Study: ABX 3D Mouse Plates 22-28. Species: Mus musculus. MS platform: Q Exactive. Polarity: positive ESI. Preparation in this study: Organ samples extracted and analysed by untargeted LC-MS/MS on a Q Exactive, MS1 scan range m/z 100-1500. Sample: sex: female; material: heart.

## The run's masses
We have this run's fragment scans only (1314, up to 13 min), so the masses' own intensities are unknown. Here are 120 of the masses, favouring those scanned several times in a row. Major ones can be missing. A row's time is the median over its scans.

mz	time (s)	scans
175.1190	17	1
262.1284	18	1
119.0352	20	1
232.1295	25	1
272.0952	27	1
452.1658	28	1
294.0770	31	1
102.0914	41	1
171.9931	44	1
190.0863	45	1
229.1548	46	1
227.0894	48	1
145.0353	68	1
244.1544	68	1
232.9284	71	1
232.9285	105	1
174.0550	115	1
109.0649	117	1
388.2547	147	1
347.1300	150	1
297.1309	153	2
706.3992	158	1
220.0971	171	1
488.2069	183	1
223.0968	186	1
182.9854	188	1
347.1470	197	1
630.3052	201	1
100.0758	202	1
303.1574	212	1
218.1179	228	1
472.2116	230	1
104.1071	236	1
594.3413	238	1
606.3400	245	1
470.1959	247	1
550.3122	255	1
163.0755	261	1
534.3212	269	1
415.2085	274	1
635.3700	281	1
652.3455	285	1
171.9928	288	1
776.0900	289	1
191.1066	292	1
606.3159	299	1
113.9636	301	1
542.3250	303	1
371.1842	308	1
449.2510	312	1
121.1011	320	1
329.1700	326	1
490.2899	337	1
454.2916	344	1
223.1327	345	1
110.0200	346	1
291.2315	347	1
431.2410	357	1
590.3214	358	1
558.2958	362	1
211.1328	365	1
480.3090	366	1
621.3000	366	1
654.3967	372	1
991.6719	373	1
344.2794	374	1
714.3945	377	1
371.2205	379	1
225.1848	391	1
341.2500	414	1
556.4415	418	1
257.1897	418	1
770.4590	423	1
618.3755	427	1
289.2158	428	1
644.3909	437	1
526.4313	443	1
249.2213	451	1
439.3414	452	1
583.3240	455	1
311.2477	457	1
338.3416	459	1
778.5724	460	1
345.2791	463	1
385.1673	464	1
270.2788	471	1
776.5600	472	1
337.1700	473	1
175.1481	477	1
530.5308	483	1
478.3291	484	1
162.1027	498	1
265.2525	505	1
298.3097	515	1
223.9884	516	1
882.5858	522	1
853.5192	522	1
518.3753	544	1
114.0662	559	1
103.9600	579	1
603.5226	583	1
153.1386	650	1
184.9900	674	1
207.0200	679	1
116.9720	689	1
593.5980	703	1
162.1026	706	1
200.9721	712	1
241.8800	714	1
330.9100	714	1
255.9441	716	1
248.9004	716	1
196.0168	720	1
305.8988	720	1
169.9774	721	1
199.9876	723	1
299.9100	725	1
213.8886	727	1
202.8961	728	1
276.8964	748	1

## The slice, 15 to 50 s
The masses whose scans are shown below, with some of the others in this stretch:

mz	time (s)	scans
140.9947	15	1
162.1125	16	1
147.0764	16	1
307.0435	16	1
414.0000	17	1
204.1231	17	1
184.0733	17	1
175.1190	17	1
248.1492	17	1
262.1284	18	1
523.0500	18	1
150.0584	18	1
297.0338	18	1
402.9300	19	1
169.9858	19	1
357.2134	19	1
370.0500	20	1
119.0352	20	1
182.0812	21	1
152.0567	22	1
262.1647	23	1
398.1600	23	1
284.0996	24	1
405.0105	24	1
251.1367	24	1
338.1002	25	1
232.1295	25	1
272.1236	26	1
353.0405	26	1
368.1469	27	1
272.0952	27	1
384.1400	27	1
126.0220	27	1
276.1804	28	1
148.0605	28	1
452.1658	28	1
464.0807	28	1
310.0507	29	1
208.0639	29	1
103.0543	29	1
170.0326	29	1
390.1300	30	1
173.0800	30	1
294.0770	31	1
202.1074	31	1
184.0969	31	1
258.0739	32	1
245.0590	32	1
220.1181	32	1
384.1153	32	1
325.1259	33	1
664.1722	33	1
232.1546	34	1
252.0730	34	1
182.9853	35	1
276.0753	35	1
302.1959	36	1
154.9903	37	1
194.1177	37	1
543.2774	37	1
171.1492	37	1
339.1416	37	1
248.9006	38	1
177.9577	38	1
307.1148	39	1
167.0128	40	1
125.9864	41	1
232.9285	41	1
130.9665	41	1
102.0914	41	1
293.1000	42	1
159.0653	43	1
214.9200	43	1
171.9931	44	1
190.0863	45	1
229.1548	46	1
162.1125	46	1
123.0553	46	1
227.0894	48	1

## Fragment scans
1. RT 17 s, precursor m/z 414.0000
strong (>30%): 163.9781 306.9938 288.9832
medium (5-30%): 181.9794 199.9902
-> Candidate ion formulas, none certain: C15H7F3N3O6S+, score 0.10.

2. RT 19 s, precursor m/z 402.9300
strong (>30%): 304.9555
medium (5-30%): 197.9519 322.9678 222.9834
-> Likely inorganic or metal-containing ion. Confidence 0.80.

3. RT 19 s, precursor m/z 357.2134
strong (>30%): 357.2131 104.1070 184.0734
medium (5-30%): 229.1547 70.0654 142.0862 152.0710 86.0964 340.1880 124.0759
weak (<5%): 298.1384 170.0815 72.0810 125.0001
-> Mass differences fit NH3 to 340.1880. Small ions: 170.0815 C8H12NO3+, 152.0710 C8H10NO2+, 142.0862 C7H12NO2+, 124.0759 C7H10NO+, 104.1070 C5H14NO+, 86.0964 C5H12N+, 72.0810 C4H10N+, 70.0654 C4H8N+.

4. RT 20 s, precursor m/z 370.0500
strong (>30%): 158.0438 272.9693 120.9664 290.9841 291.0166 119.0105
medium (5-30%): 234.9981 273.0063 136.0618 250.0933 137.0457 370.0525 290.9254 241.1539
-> Tentatively adenosine 5'-monophosphate, Nc1ncnc2c1ncn2C1OC(COP(=O)(O)O)C(O)C1O or a related isomer (C10H14N5O7P, [M+Na]+).

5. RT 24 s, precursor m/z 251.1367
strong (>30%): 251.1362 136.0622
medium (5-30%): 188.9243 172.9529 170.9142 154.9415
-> Ion C11H20N2NaO3+, likely [M+Na]+ of C11H20N2O3; structure open. This ion alone may not settle the call. Confidence 0.74.
Annotated peaks:
136.0622 C7H8N2O+•
251.1362 C11H20N2NaO3+ (precursor)

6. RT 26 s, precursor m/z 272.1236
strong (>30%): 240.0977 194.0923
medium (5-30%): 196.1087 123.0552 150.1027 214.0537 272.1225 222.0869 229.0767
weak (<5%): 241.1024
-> Ion C11H18N3O5+, likely [M+H]+ of C11H17N3O5; structure open. Confidence 0.85.
Annotated peaks:
123.0552 C6H7N2O+
150.1027 C8H12N3+
194.0923 C9H12N3O2+
196.1087 C9H14N3O2+
222.0869 C10H12N3O3+
240.0977 C10H14N3O4+
272.1225 C11H18N3O5+ (precursor)
Structure candidates for C11H17N3O5 [M+H]+, most likely first:
COC(C)C(NC(Cc1cnc[nH]1)C(=O)O)C(=O)O (in silico), p=0.14
something else, p=0.86

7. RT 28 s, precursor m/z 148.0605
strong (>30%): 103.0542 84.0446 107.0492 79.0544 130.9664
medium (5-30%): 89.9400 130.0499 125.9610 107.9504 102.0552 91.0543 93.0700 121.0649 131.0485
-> Ion formula C5H10NO4+; adduct and structure open. Much of the strong signal is not assigned to this ion.

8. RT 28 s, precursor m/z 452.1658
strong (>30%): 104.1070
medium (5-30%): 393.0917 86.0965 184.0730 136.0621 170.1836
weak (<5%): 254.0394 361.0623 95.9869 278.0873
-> Candidate ion formulas, none certain: C16H32NNaO10P+, score 0.54. Top candidate: [M+Na]+ of C16H32NO10P. Assuming C16H32NNaO10P+: peaks explained: 393.0917 C13H23NaO10P+, 254.0394 C5H14NNaO7P+, 104.1070 C5H14NO+, 86.0965 C5H12N+. Mass differences fit C3H9N to 393.0917.

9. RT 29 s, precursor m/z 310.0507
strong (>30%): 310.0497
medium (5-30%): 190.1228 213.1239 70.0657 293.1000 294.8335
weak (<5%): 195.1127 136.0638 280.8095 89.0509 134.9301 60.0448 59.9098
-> Small ions: 70.0657 C4H8N+, 60.0448 C2H6NO+.

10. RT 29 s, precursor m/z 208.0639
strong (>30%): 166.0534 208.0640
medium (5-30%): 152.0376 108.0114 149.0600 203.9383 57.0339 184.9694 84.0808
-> Candidate ion formulas, none certain: C7H14NO4S+, score 0.81. Top candidate: [M+H]+ of C7H13NO4S. Assuming C7H14NO4S+: fragments: 166.0534 C5H12NO3S+, 152.0376 C4H10NO3S+, 108.0114 C2H6NO2S+, 84.0808 C5H10N+, 57.0339 C3H5O+. Mass differences fit C2H2O to 166.0534.

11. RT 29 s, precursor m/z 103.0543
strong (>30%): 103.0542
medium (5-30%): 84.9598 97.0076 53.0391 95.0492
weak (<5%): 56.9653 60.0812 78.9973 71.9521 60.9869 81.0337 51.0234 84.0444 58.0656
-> Ion formula C8H7+; adduct and structure open. This scan alone may not settle the call.

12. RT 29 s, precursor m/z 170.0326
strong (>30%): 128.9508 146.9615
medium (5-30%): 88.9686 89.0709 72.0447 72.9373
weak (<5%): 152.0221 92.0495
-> Likely inorganic or metal-containing ion. Confidence 0.80.

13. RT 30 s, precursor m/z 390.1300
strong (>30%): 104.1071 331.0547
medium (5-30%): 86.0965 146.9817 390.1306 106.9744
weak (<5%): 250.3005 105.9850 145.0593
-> Small ions: 104.1071 C5H14NO+, 86.0965 C5H12N+.

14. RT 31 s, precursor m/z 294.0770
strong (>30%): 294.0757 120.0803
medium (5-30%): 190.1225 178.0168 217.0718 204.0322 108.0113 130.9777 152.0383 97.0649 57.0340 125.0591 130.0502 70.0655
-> Candidate ion formulas, none certain: C12H17NNaO4S+, score 0.14. Small ions: 130.0502 C5H8NO3+, 120.0803 C8H10N+, 97.0649 C6H9O+, 70.0655 C4H8N+, 57.0340 C3H5O+.

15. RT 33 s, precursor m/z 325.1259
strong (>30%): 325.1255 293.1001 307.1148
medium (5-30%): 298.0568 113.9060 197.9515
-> Tentative composition C14H22NaO7+. This scan alone may not settle the call. Confidence 0.86.
Annotated peaks:
293.1001 C13H18NaO6+
307.1148 C14H20NaO6+
325.1255 C14H22NaO7+ (precursor)

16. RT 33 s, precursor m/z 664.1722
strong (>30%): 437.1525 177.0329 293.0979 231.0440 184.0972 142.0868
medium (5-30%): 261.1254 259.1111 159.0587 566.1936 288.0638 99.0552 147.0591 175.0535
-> Small ions: 142.0868 C7H12NO2+, 99.0552 C4H7N2O+.

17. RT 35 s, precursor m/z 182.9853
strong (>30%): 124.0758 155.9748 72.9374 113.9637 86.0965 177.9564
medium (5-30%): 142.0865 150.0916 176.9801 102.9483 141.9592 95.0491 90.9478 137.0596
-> Likely iron adduct ion: FeC5H7N2O2+. Confidence 0.66.

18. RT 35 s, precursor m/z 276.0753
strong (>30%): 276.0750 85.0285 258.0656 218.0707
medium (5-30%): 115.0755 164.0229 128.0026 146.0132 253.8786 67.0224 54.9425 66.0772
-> Likely metal adduct ion. This scan alone may not settle the call. Confidence 0.72.

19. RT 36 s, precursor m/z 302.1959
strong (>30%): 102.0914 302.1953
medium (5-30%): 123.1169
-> [M+H]+ of C15H27NO5; best candidate, uncertain: CC1(C)CC(OC(=O)CCC(=O)O)CC(C)(C)N1CCO. Confidence 0.65.
Annotated peaks:
102.0914 C5H12NO+
123.1169 C9H15+
302.1953 C15H28NO5+ (precursor)
Structure candidates for C15H27NO5 [M+H]+, most likely first:
CC1(C)CC(OC(=O)CCC(=O)O)CC(C)(C)N1CCO, p=0.65
CC1(C)CC(O)CC(C)(C)N1CCOC(=O)CCC(=O)O, p=0.05
CCON1C(C)(C)CC(OC(=O)CCC(=O)O)CC1(C)C, p=0.04
CC(O)N1C(C)(C)CC(OC(=O)CCC(=O)O)CC1(C)C, p=0.03
something else, p=0.23

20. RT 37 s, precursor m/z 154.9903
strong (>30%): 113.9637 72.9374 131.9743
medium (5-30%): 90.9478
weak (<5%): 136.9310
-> Likely inorganic or metal-containing ion. Confidence 0.80.

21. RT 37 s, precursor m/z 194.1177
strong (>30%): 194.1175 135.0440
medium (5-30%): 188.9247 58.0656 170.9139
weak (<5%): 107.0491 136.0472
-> Tentatively (4-carboxyphenyl)methyl-trimethylazanium, C[N+](C)(C)Cc1ccc(C(=O)O)cc1 or a related isomer (C11H16NO2, [M]+). Confidence 0.52.
Annotated peaks:
58.0656 C3H8N+
107.0491 C7H7O+
135.0440 C8H7O2+
194.1175 C11H16NO2+ (precursor)
Structure candidates for C11H16NO2 [M]+, most likely first:
(4-carboxyphenyl)methyl-trimethylazanium, C[N+](C)(C)Cc1ccc(C(=O)O)cc1, p=0.39
(3-carboxyphenyl)methyl-trimethylazanium, C[N+](C)(C)Cc1cccc(C(=O)O)c1, p=0.03
something else, p=0.58

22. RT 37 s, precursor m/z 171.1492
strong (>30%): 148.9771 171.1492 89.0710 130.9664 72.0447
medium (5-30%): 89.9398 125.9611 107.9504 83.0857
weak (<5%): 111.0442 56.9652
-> Tentative composition C9H19N2O+. Much of the strong signal is not assigned to this ion.

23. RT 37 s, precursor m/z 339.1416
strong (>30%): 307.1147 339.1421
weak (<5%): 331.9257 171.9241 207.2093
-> Tentative composition C15H24NaO7+. Confidence 0.90.
Annotated peaks:
307.1147 C14H20NaO6+
339.1421 C15H24NaO7+ (precursor)

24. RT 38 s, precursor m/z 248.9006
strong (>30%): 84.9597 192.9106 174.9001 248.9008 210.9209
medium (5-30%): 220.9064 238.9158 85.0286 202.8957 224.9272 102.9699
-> Likely inorganic or metal-containing ion. Confidence 0.80.

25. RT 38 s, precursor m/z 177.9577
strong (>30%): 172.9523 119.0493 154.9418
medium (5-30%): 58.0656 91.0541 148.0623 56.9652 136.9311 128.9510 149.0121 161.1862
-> Likely inorganic or metal-containing ion. Confidence 0.80.

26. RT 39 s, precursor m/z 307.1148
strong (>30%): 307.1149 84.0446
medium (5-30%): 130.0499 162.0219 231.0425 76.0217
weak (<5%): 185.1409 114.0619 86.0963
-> Candidate ion formulas, none certain: C12H23N2O3S2+, score 0.36. Small ions: 130.0499 C5H8NO3+, 86.0963 C5H12N+, 84.0446 C4H6NO+.

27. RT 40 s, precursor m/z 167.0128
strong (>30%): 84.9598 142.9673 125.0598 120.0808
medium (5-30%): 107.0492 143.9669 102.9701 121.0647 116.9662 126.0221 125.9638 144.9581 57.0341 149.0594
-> Likely calcium adduct ion: CaC5H7N2O2+. This scan alone may not settle the call. Confidence 0.84.

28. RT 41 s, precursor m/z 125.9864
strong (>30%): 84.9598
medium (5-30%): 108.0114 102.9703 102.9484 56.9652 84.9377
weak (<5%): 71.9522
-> Likely inorganic or metal-containing ion. Confidence 0.80.

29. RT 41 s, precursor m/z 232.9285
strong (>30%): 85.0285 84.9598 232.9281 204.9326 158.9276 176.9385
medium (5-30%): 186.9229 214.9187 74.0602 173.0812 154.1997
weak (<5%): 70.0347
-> Likely inorganic or metal-containing ion. Confidence 0.80.

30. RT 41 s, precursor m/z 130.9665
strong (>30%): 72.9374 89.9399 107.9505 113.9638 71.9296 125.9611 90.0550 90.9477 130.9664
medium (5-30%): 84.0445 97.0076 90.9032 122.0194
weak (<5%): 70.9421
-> Likely inorganic or metal-containing ion. Confidence 0.80.

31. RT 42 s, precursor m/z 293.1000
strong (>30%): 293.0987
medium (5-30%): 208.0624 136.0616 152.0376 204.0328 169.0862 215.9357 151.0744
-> Tentative composition C13H18NaO6+. This scan alone may not settle the call.

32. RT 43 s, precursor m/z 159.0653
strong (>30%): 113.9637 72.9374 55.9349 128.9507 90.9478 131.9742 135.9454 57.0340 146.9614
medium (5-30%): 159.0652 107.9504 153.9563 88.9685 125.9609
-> Tentative composition C7H11O4+. This scan alone may not settle the call. Much of the strong signal is not assigned to this ion.

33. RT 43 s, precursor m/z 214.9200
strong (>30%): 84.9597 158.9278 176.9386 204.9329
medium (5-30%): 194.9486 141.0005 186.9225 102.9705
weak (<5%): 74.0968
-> Likely inorganic or metal-containing ion. Confidence 0.80.

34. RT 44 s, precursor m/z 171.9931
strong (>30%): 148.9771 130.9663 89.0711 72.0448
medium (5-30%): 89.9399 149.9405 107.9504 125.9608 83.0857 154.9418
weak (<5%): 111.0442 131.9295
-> Likely inorganic or metal-containing ion. Confidence 0.80.

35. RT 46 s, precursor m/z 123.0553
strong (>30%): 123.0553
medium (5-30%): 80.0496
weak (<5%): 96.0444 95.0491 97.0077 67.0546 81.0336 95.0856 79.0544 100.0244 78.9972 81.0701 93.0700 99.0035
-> Likely Nicotinamide, NC(=O)c1cccnc1 (C6H6N2O, [M+H]+). Confidence 0.90.
Annotated peaks:
67.0546 C5H7+
80.0496 C5H6N+
81.0336 C5H5O+
96.0444 C5H6NO+
123.0553 C6H7N2O+ (precursor)
Structure candidates for C6H6N2O [M+H]+, most likely first:
Nicotinamide, NC(=O)c1cccnc1, p=0.90
something else, p=0.10

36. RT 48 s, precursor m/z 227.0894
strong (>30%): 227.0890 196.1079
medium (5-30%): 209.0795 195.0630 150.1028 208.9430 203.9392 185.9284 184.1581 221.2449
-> Mass differences fit H2O to 209.0795, CH4O to 195.0630. Small ions: 150.1028 C8H12N3+.

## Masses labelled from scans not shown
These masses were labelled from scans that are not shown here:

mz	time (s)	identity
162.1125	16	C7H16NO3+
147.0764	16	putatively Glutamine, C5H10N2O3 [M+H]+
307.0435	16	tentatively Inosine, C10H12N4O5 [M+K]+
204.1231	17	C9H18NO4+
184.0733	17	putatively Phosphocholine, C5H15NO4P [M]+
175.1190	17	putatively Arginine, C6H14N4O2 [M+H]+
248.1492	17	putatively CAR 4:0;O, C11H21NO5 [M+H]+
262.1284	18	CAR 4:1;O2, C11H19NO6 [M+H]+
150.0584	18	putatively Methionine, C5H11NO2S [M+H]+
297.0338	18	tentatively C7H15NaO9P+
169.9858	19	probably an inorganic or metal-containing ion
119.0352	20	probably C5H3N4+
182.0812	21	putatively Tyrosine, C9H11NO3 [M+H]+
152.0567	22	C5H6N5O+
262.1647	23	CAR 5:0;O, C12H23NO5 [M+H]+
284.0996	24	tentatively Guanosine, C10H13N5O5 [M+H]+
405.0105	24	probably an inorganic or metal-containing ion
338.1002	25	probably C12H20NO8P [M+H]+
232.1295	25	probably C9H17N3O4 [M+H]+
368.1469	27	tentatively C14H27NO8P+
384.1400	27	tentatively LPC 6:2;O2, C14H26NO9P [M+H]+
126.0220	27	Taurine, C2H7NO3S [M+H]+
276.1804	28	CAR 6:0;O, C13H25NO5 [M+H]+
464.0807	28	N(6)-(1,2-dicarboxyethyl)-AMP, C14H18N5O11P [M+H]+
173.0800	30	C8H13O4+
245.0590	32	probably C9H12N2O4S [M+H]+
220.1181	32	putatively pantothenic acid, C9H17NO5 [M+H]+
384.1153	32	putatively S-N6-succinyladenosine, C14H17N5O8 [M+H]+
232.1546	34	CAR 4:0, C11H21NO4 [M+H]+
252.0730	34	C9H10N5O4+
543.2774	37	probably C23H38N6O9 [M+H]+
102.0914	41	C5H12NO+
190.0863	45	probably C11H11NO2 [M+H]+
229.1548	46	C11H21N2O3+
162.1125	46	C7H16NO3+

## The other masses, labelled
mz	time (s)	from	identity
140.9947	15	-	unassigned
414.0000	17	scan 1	unassigned
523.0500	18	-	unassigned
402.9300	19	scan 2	probably an inorganic or metal-containing ion
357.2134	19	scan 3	unassigned
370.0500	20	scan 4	tentatively adenosine 5'-monophosphate or an isomer, C10H14N5O7P [M+Na]+
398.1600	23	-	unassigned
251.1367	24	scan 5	probably C11H20N2O3 [M+Na]+
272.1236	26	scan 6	probably C11H17N3O5 [M+H]+
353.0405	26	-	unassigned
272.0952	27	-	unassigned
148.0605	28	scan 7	probably C5H10NO4+ (the spectrum may be mixed)
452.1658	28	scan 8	unassigned
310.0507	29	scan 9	unassigned
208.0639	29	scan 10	unassigned
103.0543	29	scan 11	probably C8H7+
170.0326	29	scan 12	probably an inorganic or metal-containing ion
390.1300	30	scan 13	unassigned
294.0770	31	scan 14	unassigned
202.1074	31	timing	probably [M+H-H2O]+ of the molecule that gives 220.1181 (putatively pantothenic acid)
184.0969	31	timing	probably [M+H-2H2O]+ of the molecule that gives 220.1181 (putatively pantothenic acid)
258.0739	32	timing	probably [M+K]+ of the molecule that gives 220.1181 (putatively pantothenic acid)
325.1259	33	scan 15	tentatively C14H22NaO7+
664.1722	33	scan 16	unassigned
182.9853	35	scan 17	probably an iron adduct ion
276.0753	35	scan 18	probably a metal adduct ion
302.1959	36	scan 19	tentatively CC1(C)CC(OC(=O)CCC(=O)O)CC(C)(C)N1CCO, C15H27NO5 [M+H]+, usually a lab contaminant
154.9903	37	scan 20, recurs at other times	probably an inorganic or metal-containing ion (perhaps background, or a peak's tail)
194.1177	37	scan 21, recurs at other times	tentatively (4-carboxyphenyl)methyl-trimethylazanium or an isomer, C11H16NO2 [M]+, usually a lab contaminant (perhaps background, or a peak's tail)
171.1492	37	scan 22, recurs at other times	tentatively C9H19N2O+ (the spectrum may be mixed) (perhaps background, or a peak's tail)
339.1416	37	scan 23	tentatively C15H24NaO7+
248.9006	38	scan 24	probably an inorganic or metal-containing ion
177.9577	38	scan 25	probably an inorganic or metal-containing ion
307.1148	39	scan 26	unassigned
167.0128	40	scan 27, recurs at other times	probably a calcium adduct ion (perhaps background, or a peak's tail)
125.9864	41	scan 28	probably an inorganic or metal-containing ion
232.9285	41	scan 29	probably an inorganic or metal-containing ion
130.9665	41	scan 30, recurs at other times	probably an inorganic or metal-containing ion (perhaps background, or a peak's tail)
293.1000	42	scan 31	tentatively C13H18NaO6+
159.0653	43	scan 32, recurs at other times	tentatively C7H11O4+ (the spectrum may be mixed) (perhaps background, or a peak's tail)
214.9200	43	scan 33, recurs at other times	probably an inorganic or metal-containing ion (perhaps background, or a peak's tail)
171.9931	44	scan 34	probably an inorganic or metal-containing ion
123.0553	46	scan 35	likely Nicotinamide, C6H6N2O [M+H]+
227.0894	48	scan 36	unassigned

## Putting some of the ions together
- At 32 s, 4 masses probably come from one molecule, putatively pantothenic acid (C9H17NO5): 220.1181 [M+H]+, 258.0739 [M+K]+, 202.1074 [M+H-H2O]+ and 184.0969 [M+H-2H2O]+.